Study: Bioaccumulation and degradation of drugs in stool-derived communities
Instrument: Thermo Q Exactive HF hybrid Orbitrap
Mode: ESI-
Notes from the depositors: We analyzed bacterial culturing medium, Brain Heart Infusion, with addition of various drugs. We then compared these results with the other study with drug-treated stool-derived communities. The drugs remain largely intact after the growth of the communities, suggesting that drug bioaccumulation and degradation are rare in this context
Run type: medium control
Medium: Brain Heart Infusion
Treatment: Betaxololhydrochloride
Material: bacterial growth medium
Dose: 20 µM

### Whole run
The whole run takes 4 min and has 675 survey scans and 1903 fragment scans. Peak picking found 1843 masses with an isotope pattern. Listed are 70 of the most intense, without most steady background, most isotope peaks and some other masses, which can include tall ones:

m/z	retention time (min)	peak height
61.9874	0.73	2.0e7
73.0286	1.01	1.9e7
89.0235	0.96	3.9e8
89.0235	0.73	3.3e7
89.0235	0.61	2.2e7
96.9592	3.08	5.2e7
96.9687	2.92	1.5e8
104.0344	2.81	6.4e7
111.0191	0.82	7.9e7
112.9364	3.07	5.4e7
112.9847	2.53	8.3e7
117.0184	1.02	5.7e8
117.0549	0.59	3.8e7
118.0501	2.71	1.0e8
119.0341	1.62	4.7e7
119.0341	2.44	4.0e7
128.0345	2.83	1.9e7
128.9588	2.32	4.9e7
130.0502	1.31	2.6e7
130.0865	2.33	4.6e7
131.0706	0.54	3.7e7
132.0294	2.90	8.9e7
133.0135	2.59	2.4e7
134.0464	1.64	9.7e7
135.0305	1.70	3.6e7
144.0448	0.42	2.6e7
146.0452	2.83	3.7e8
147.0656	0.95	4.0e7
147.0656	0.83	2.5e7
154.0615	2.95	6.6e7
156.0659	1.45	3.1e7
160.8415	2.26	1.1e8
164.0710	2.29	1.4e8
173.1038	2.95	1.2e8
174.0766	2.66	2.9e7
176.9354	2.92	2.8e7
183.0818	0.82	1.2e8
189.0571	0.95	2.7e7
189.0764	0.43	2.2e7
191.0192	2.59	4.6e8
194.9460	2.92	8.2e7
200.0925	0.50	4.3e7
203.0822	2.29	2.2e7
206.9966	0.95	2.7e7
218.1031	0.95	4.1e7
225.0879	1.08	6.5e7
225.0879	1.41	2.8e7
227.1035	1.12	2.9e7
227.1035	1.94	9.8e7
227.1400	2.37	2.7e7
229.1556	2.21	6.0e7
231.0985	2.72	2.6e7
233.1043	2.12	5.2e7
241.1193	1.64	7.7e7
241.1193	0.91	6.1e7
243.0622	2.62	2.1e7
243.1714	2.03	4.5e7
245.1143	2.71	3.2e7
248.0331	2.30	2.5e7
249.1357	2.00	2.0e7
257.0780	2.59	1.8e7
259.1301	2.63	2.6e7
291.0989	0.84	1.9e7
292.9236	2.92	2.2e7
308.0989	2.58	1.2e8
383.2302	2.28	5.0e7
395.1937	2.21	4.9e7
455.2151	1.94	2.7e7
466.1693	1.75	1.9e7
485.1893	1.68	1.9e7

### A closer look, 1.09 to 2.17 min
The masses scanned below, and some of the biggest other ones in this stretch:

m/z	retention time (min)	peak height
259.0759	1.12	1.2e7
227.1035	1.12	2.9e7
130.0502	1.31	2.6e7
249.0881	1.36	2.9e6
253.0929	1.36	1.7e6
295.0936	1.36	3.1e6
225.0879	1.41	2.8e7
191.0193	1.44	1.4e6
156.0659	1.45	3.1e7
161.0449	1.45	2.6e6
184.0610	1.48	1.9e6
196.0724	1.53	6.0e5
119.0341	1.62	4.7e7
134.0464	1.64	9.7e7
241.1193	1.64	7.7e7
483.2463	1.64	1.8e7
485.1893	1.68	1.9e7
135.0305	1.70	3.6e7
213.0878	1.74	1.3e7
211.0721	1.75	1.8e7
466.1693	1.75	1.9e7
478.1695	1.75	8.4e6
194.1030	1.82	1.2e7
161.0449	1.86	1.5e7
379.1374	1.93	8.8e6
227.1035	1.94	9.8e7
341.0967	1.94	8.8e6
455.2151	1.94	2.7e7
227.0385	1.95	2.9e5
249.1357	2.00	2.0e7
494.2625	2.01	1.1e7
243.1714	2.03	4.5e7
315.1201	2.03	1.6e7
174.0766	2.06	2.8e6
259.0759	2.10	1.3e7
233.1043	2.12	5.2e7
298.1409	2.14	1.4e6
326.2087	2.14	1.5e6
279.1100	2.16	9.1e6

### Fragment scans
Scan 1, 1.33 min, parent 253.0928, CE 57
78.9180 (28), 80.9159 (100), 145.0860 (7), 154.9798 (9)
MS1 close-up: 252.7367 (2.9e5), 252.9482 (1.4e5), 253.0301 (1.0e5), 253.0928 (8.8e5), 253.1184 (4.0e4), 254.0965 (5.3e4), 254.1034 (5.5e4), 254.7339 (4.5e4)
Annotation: Tentative composition C9H17O8-. Much of the strong signal is not assigned to this ion.

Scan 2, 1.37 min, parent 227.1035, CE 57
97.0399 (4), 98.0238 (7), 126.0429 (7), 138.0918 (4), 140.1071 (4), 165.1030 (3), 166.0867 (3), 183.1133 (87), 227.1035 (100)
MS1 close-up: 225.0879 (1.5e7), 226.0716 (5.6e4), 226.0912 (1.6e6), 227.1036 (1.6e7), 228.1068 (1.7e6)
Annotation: Composition C10H15N2O4-; not identified further. (p = 1.00). Class: Carboxylic acids and derivatives. May be an in-source fragment.
Assigned peaks: 227.1035: C10H15N2O4- (precursor); 183.1133: C9H15N2O2- (CO2 lost); 140.1071: C8H14NO- (C2HNO3 lost); 138.0918: C8H12NO- (C2H3NO3 lost); 98.0238: C4H4NO2-; 97.0399: C4H5N2O-

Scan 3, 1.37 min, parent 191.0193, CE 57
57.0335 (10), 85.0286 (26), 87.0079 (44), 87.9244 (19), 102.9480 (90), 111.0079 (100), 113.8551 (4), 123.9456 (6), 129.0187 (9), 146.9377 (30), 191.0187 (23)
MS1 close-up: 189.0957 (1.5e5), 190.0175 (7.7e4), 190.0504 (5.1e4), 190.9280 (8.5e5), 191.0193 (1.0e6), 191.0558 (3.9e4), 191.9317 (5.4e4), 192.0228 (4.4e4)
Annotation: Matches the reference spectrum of Citric acid. Formula C6H8O7, ion [M-H]-, structure O=C(O)CC(O)(CC(=O)O)C(=O)O. Isomers are not excluded. Class: Organic acids and derivatives / Carboxylic acids and derivatives.
Assigned peaks: 191.0187: C6H7O7- (precursor); 129.0187: C5H5O4- (CH2O3 lost); 111.0079: C5H3O3- (CH4O4 lost); 87.0079: C3H3O3-; 85.0286: C4H5O2-; 57.0335: C3H5O-

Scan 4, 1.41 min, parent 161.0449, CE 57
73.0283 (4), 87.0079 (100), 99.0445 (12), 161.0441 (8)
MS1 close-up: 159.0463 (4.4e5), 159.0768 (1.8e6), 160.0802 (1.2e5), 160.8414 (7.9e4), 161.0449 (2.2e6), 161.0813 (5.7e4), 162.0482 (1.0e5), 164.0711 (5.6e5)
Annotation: Composition C6H9O5-; not identified further. (p = 1.00).
Assigned peaks: 161.0441: C6H9O5- (precursor); 99.0445: C5H7O2- (CH2O3 lost); 87.0079: C3H3O3- (C3H6O2 lost)

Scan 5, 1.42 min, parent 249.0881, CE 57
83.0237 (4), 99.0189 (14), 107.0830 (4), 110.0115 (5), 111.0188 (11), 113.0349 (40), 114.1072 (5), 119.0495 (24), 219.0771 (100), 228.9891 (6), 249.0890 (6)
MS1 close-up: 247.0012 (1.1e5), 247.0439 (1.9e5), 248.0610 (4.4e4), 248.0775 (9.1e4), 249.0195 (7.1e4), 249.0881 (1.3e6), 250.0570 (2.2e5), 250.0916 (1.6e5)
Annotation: Composition C12H13N2O4-; not identified further. (p = 0.99). Class: Carboxylic acids and derivatives.
Assigned peaks: 249.0890: C12H13N2O4- (precursor); 219.0771: C11H11N2O3- (CH2O lost); 119.0495: C8H7O-; 113.0349: C4H5N2O2-; 111.0188: C4H3N2O2-; 99.0189: C3H3N2O2-; 83.0237: C3H3N2O-

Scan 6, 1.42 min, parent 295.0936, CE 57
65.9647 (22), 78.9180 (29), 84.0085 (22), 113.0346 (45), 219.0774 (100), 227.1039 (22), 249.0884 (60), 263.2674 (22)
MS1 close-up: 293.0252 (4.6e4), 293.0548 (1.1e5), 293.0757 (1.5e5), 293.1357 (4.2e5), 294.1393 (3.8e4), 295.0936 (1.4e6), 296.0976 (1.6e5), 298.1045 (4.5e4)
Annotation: Composition C13H15N2O6-; not identified further. (p = 0.98).
Assigned peaks: 249.0884: C12H13N2O4- (CH2O2 lost); 219.0774: C11H11N2O3- (C2H4O3 lost); 113.0346: C4H5N2O2-; 84.0085: C3H2NO2-

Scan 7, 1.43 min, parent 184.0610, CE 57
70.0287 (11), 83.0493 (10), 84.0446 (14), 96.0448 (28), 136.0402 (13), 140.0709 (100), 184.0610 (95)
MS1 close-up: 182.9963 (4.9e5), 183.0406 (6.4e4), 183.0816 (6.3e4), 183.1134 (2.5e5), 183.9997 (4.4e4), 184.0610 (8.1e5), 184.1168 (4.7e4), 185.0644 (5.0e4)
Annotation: Likely formula C8H11NO4 ([M-H]-, ion C8H10NO4-). (p = 0.97).
Assigned peaks: 184.0610: C8H10NO4- (precursor); 140.0709: C7H10NO2- (CO2 lost); 136.0402: C7H6NO2- (CH4O2 lost); 96.0448: C5H6NO- (C3H4O3 lost); 84.0446: C4H6NO-; 83.0493: C5H7O-; 70.0287: C3H4NO-

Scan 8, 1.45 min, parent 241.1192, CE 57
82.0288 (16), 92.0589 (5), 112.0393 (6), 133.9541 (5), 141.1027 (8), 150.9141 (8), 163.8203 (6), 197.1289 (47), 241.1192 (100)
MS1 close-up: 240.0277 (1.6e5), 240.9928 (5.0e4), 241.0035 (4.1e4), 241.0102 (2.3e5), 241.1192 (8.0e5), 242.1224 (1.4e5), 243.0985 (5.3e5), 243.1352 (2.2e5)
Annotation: Composition C11H17N2O4-; not identified further. (p = 1.00). Class: Carboxylic acids and derivatives.
Assigned peaks: 241.1192: C11H17N2O4- (precursor); 197.1289: C10H17N2O2- (CO2 lost); 141.1027: C7H13N2O-; 112.0393: C5H6NO2-; 82.0288: C4H4NO-

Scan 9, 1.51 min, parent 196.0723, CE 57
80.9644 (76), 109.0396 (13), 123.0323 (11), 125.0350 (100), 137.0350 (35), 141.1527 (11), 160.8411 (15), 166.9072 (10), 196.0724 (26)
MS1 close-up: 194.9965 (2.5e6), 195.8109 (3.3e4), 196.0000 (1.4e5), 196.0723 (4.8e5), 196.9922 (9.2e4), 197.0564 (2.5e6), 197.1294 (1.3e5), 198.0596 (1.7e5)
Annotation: Likely formula C8H11N3O3 ([M-H]-, ion C8H10N3O3-). (p = 0.90).
Assigned peaks: 196.0724: C8H10N3O3- (precursor); 137.0350: C6H5N2O2- (C2H5NO lost); 125.0350: C5H5N2O2- (C3H5NO lost); 109.0396: C5H5N2O- (C3H5NO2 lost)

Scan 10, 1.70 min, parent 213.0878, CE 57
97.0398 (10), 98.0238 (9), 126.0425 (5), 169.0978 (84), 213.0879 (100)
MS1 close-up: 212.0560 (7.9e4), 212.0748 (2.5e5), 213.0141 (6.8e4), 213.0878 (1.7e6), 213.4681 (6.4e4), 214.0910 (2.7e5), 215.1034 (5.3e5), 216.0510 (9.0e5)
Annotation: Likely formula C9H14N2O4 ([M-H]-, ion C9H13N2O4-). (p = 0.90). Class: Carboxylic acids and derivatives.
Assigned peaks: 213.0879: C9H13N2O4- (precursor); 169.0978: C8H13N2O2- (CO2 lost); 98.0238: C4H4NO2-; 97.0398: C4H5N2O-
Structure candidates for C9H14N2O4 [M-H]-, most likely first: Cairomycin A, CC(C)C1NC(=O)C(CC(=O)O)NC1=O: 13%; not listed: 87%

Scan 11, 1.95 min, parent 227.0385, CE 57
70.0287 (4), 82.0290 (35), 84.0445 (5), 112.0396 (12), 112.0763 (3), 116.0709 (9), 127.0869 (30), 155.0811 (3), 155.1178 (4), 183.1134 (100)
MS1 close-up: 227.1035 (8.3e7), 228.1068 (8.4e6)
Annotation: Formula: undetermined. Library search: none. The spectrum may be mixed.

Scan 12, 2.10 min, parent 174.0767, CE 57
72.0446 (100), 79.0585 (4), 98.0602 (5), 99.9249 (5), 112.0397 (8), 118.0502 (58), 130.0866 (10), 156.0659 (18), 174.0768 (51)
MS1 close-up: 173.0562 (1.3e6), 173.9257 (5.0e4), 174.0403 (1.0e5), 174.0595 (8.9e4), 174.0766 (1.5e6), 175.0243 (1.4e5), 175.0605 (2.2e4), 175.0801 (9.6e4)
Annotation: Composition C7H12NO4-; not identified further. (p = 1.00). Class: Carboxylic acids and derivatives.
Assigned peaks: 174.0768: C7H12NO4- (precursor); 156.0659: C7H10NO3- (H2O lost); 130.0866: C6H12NO2- (CO2 lost); 118.0502: C4H8NO3- (C3H4O lost); 112.0397: C5H6NO2- (C2H6O2 lost); 98.0602: C5H8NO- (C2H4O3 lost); 72.0446: C3H6NO-

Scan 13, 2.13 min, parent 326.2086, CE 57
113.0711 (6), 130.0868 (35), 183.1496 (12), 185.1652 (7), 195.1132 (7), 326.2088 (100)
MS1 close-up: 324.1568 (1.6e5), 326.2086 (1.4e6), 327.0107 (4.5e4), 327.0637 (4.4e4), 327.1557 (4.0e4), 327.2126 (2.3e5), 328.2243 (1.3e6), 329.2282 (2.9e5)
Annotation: Likely formula C16H29N3O4 ([M-H]-, ion C16H28N3O4-). (p = 0.99).
Assigned peaks: 326.2088: C16H28N3O4- (precursor); 195.1132: C10H15N2O2-; 185.1652: C10H21N2O-; 183.1496: C10H19N2O-; 130.0868: C6H12NO2-; 113.0711: C5H9N2O-
Structure candidates for C16H29N3O4 [M-H]-, most likely first: CCC(C)C(NC(=O)C1CCCN1C(=O)C(N)C(C)C)C(=O)O: 10%; Diprotin B, CC(C)CC(NC(=O)C1CCCN1C(=O)C(N)C(C)C)C(=O)O: 8%; not listed: 82%

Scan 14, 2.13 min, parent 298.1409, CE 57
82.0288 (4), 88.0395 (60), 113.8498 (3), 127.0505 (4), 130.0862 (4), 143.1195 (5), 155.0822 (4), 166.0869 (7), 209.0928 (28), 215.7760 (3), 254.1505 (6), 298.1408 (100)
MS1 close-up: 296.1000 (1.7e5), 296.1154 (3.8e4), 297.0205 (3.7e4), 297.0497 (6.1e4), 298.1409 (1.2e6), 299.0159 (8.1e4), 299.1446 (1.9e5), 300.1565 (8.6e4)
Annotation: Composition C13H20N3O5-; not identified further. (p = 1.00).
Assigned peaks: 298.1408: C13H20N3O5- (precursor); 254.1505: C12H20N3O3- (CO2 lost); 209.0928: C10H13N2O3- (C3H7NO2 lost); 166.0869: C9H12NO2-; 155.0822: C7H11N2O2-; 143.1195: C7H15N2O-; 130.0862: C6H12NO2-; 127.0505: C5H7N2O2-; 88.0395: C3H6NO2-; 82.0288: C4H4NO-

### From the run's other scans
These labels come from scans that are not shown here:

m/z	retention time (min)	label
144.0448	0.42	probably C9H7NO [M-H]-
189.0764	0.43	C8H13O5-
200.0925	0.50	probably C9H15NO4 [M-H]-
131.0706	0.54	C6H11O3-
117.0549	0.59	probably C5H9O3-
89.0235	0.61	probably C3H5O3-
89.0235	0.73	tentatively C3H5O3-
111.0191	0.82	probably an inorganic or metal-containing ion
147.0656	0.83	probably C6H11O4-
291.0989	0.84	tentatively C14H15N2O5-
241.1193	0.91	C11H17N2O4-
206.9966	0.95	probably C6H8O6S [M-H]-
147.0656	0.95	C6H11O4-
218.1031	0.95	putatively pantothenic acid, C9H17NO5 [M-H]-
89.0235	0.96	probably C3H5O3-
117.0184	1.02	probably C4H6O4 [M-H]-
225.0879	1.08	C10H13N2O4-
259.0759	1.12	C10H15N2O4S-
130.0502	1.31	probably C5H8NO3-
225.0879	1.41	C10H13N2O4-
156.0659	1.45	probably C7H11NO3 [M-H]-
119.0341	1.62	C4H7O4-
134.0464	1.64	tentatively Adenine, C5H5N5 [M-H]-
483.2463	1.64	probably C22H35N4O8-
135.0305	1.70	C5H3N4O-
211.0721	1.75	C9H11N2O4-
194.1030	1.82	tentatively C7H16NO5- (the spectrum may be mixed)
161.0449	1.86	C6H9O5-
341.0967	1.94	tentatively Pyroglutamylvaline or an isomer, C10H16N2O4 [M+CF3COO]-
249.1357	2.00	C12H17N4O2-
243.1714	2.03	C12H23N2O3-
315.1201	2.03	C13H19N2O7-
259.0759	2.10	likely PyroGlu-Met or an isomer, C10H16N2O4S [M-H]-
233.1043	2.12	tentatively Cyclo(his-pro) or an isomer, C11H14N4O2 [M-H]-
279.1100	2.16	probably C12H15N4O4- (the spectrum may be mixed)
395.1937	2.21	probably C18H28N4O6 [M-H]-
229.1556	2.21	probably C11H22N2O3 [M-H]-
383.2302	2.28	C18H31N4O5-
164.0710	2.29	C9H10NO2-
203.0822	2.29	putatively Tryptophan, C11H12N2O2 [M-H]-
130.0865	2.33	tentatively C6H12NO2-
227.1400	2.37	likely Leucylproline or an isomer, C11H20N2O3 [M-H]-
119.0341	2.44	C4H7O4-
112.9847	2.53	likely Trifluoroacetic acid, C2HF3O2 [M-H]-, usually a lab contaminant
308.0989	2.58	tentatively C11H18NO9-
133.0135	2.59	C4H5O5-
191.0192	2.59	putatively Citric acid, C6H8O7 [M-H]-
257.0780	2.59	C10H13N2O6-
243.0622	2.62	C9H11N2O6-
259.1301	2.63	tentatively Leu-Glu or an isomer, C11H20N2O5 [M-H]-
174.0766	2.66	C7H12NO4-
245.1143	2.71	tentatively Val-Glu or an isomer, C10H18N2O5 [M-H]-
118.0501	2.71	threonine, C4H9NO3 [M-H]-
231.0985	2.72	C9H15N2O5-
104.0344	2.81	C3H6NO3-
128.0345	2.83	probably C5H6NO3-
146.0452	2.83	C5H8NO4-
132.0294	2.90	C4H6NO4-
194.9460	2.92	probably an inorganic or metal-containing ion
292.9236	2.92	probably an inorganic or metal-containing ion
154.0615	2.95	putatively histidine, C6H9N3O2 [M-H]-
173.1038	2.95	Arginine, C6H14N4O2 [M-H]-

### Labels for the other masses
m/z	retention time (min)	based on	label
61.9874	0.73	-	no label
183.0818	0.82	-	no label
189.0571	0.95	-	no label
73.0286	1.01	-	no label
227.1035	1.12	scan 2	C10H15N2O4-
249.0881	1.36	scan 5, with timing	C12H13N2O4-, probably an in-source fragment of the molecule that gives 295.0936 (C13H15N2O6-)
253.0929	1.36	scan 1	tentatively C9H17O8- (the spectrum may be mixed)
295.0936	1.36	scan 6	C13H15N2O6-
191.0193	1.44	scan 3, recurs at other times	putatively Citric acid, C6H8O7 [M-H]- (perhaps background, or a peak's tail)
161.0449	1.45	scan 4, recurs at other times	C6H9O5- (perhaps background, or a peak's tail)
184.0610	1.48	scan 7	probably C8H11NO4 [M-H]-
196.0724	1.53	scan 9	probably C8H11N3O3 [M-H]-
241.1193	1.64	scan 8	C11H17N2O4-
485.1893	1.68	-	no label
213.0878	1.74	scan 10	probably C9H14N2O4 [M-H]-
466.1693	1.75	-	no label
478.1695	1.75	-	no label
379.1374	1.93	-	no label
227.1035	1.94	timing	probably [M-H]- of the molecule that gives 341.0967 (tentatively Pyroglutamylvaline or an isomer)
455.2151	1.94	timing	probably [2M-H]- of the molecule that gives 341.0967 (tentatively Pyroglutamylvaline or an isomer)
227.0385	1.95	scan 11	no label
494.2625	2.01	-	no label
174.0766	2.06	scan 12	C7H12NO4-
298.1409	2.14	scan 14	C13H20N3O5-
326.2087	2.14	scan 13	probably C16H29N3O4 [M-H]-
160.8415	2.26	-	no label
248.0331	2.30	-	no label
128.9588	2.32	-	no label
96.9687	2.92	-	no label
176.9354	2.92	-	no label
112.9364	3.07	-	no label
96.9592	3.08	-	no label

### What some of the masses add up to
- At 1.94 min, 3 masses probably come from one molecule, tentatively Pyroglutamylvaline or an isomer (C10H16N2O4): 341.0967 [M+CF3COO]-, 227.1035 [M-H]- and 455.2151 [2M-H]-.